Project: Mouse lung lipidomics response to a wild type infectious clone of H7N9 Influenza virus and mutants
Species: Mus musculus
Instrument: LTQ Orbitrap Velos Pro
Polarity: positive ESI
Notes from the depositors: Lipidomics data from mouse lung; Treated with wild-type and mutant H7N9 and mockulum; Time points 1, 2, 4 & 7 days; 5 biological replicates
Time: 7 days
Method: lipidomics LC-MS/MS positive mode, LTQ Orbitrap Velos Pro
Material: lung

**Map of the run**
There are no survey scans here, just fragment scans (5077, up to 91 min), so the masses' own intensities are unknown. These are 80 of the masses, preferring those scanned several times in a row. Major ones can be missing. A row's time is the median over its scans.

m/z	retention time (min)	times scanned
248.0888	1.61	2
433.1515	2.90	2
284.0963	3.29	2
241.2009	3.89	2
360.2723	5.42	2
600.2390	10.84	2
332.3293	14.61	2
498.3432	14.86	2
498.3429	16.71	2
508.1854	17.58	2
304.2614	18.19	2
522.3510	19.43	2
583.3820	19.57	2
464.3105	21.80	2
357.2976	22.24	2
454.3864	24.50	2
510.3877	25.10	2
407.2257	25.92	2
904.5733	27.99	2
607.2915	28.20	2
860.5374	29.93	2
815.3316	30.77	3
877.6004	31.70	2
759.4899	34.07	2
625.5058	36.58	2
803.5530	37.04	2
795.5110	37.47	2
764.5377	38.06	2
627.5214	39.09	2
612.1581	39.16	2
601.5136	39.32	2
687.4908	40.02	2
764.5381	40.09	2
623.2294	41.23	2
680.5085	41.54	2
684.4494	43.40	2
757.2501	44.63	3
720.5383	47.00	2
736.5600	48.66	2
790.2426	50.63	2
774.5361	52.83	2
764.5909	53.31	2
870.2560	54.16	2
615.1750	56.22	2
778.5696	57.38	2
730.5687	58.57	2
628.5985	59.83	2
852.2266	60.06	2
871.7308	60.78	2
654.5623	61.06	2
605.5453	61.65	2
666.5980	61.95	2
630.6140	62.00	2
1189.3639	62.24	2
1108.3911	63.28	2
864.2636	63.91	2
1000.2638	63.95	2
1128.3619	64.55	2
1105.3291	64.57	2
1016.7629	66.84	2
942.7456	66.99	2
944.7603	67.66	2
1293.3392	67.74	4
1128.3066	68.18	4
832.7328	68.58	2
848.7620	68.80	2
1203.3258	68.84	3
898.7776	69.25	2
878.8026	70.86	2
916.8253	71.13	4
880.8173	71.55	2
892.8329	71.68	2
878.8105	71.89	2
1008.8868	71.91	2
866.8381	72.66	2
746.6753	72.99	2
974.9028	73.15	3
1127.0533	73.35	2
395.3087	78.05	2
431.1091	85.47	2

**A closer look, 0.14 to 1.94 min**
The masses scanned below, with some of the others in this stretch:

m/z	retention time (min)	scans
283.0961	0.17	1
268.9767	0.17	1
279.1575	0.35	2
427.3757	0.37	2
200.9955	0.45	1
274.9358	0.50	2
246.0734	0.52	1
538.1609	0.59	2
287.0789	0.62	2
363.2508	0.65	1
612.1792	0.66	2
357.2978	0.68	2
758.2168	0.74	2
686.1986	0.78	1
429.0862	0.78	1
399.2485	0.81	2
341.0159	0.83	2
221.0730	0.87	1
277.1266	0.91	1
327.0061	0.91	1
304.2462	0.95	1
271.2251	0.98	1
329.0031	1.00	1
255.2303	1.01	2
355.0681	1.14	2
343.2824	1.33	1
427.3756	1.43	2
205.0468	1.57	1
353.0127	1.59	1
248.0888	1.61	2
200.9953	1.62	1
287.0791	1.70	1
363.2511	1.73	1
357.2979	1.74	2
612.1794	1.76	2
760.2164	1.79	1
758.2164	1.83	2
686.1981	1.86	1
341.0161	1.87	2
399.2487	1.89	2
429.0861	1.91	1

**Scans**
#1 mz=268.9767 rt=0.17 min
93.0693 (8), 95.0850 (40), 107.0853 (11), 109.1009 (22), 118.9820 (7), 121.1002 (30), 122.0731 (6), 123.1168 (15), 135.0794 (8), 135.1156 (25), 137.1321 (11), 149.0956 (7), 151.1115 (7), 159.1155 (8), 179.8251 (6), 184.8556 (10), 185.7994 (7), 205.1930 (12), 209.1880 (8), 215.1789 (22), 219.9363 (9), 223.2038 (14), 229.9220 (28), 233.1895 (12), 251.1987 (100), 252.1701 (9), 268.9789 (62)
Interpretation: No formula scored well. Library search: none.

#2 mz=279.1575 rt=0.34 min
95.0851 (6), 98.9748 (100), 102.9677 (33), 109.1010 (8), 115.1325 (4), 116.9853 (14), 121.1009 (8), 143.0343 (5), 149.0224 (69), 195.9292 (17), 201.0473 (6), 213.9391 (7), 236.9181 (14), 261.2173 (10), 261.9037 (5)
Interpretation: Small ions: 121.1009 C9H13+, 109.1010 C8H13+, 95.0851 C7H11+. No formula scored well. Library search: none.

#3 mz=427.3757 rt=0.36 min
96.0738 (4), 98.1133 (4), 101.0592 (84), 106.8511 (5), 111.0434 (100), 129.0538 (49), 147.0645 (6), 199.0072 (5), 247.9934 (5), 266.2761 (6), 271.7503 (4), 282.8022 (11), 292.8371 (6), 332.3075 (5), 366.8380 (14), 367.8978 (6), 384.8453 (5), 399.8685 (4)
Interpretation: Small ions: 147.0645 C6H11O4+, 129.0538 C6H9O3+, 111.0434 C6H7O2+, 101.0592 C5H9O2+. Ranked ion formulas (unconfirmed): C26H51O4+ 0.49. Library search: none.

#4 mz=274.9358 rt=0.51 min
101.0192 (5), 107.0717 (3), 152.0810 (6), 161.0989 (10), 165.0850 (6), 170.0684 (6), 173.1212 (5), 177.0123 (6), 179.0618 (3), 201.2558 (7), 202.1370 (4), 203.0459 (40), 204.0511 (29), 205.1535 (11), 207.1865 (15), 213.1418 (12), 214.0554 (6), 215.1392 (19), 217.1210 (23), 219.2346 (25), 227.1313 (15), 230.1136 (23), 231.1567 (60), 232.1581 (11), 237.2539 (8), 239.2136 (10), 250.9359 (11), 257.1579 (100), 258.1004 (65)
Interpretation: Reads as inorganic or metal-containing ion. This scan alone may not settle the call. Confidence 0.78.

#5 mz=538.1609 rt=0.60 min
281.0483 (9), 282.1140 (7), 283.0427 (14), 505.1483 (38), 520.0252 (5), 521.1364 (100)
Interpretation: Losses from the precursor: NH3 to 521.1364. No formula scored well. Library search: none.

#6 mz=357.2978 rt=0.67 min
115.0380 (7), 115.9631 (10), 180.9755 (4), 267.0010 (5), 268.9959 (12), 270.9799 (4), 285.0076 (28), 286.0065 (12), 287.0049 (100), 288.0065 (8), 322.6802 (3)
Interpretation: Ion C21H41O4+, likely [M+H]+ of C21H40O4; structure open. Much of the strong signal is not assigned to this ion.

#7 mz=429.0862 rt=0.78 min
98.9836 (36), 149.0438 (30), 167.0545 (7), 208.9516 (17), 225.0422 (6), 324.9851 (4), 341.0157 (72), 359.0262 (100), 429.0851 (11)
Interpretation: Reads as siloxane background ion. Confidence 0.95.

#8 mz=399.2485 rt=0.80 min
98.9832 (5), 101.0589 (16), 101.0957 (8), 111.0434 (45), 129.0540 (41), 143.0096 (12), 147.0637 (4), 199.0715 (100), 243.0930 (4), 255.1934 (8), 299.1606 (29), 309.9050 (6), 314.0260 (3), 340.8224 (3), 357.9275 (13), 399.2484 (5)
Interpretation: [M+H]+ of C18H39O7P; probably Tri(butoxyethyl)phosphate, CCCCOCCOP(=O)(OCCOCCCC)OCCOCCCC or a near isomer. Confidence 0.85. Likely class: Organic phosphoric acids and derivatives.
Fragment ions:
  98.9832: H4O4P+
  101.0589: C5H9O2+
  101.0957: C6H13O+
  111.0434: C6H7O2+
  129.0540: C6H9O3+
  143.0096: C2H8O5P+
  147.0637: C6H11O4+
  199.0715: C6H16O5P+
  255.1934: C15H27O3+
  299.1606: C12H28O6P+
  399.2484: C18H40O7P+ (precursor)
Candidates for C18H39O7P [M+H]+, with the chance of each:
  43% Tri(butoxyethyl)phosphate, CCCCOCCOP(=O)(OCCOCCCC)OCCOCCCC
  57% not listed

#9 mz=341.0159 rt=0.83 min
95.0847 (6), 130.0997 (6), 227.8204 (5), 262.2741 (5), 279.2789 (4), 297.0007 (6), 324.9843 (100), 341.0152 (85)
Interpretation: Small ions: 95.0847 C7H11+. Ranked ion formulas (unconfirmed): C10H15O9P2+ 0.12. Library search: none.

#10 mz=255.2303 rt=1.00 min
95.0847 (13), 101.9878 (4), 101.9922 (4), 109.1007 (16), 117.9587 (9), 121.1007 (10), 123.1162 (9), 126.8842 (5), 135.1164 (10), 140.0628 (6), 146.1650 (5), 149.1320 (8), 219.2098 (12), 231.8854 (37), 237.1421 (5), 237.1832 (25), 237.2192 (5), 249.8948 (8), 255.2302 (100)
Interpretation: Ion formula C16H31O2+; adduct and structure open. This scan alone may not settle the call.

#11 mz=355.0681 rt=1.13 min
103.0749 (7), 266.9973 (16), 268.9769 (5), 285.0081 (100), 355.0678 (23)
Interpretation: Reads as siloxane background ion. Confidence 0.95.

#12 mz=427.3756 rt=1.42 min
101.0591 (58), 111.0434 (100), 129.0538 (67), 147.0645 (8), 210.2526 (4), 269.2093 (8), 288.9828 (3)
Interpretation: Ion C26H51O4+, likely [M+H]+ of C26H50O4; structure open. Confidence 0.99. Likely class: Fatty Acyls.
Fragment ions:
  101.0591: C5H9O2+
  111.0434: C6H7O2+
  129.0538: C6H9O3+
  147.0645: C6H11O4+
  269.2093: C16H29O3+
Candidates for C26H50O4 [M+H]+, with the chance of each:
  21% bis(8-methylnonyl) hexanedioate, CC(C)CCCCCCCOC(=O)CCCCC(=O)OCCCCCCCC(C)C
  8% didecyl hexanedioate, CCCCCCCCCCOC(=O)CCCCC(=O)OCCCCCCCCCC
  3% bis(5-methyl-2-propan-2-ylhexyl) hexanedioate, CC(C)CCC(COC(=O)CCCCC(=O)OCC(CCC(C)C)C(C)C)C(C)C
  68% not listed

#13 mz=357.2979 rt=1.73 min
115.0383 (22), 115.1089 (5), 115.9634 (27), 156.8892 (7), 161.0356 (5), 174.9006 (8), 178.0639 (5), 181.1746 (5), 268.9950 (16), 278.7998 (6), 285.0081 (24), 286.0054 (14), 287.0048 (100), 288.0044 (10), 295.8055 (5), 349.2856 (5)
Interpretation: Ion C21H41O4+, likely [M+H]+ of C21H40O4; structure open.

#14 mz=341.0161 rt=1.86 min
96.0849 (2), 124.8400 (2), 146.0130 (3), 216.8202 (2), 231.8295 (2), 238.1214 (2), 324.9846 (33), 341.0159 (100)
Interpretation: Reads as inorganic or metal-containing ion. Confidence 0.65.

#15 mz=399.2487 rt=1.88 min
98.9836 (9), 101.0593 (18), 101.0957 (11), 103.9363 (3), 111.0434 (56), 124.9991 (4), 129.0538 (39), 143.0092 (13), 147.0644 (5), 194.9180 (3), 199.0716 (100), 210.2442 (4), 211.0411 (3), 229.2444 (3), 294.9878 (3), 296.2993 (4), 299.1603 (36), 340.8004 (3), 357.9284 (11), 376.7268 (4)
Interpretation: [M+H]+ of C18H39O7P; probably Tri(butoxyethyl)phosphate, CCCCOCCOP(=O)(OCCOCCCC)OCCOCCCC or a near isomer. Confidence 0.86. Likely class: Organic phosphoric acids and derivatives.
Fragment ions:
  98.9836: H4O4P+
  101.0593: C5H9O2+
  101.0957: C6H13O+
  111.0434: C6H7O2+
  129.0538: C6H9O3+
  143.0092: C2H8O5P+
  147.0644: C6H11O4+
  199.0716: C6H16O5P+
  299.1603: C12H28O6P+
Candidates for C18H39O7P [M+H]+, with the chance of each:
  43% Tri(butoxyethyl)phosphate, CCCCOCCOP(=O)(OCCOCCCC)OCCOCCCC
  57% not listed

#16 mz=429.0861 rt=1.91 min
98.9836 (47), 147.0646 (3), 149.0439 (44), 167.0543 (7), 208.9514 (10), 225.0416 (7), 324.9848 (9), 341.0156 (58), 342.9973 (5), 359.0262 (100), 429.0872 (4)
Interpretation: Reads as siloxane background ion. Confidence 0.95.

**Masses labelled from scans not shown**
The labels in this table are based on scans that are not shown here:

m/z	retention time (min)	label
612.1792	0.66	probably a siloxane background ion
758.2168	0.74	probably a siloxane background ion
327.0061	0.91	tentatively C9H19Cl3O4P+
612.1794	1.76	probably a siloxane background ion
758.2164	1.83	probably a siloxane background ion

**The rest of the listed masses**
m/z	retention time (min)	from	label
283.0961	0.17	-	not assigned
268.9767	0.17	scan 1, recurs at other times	not assigned (perhaps background, or a peak's tail)
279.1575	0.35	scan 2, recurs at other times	not assigned (perhaps background, or a peak's tail)
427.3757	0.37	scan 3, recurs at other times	not assigned (perhaps background, or a peak's tail)
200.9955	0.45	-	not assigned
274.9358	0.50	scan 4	probably an inorganic or metal-containing ion
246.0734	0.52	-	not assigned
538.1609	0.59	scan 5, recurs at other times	not assigned (perhaps background, or a peak's tail)
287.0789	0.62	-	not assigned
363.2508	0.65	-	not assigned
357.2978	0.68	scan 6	probably C21H40O4 [M+H]+ (the spectrum may be mixed)
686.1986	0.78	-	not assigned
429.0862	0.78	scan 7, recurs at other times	probably a siloxane background ion (perhaps background, or a peak's tail)
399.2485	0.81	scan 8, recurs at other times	likely Tri(butoxyethyl)phosphate or an isomer, C18H39O7P [M+H]+, usually a lab contaminant (perhaps background, or a peak's tail)
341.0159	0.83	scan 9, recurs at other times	not assigned (perhaps background, or a peak's tail)
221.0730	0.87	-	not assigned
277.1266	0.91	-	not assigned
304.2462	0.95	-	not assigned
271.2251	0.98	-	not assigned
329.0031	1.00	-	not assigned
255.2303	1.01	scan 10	probably C16H31O2+
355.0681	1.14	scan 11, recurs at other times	probably a siloxane background ion (perhaps background, or a peak's tail)
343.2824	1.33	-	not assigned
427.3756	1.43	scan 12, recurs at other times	probably C26H50O4 [M+H]+ (perhaps background, or a peak's tail)
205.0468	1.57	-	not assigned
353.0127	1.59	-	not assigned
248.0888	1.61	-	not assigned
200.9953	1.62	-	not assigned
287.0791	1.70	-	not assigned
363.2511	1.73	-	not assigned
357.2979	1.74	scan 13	probably C21H40O4 [M+H]+
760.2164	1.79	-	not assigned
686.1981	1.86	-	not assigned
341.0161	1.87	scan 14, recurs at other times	probably an inorganic or metal-containing ion (perhaps background, or a peak's tail)
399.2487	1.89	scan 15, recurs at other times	likely Tri(butoxyethyl)phosphate or an isomer, C18H39O7P [M+H]+, usually a lab contaminant (perhaps background, or a peak's tail)
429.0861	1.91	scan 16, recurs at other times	probably a siloxane background ion (perhaps background, or a peak's tail)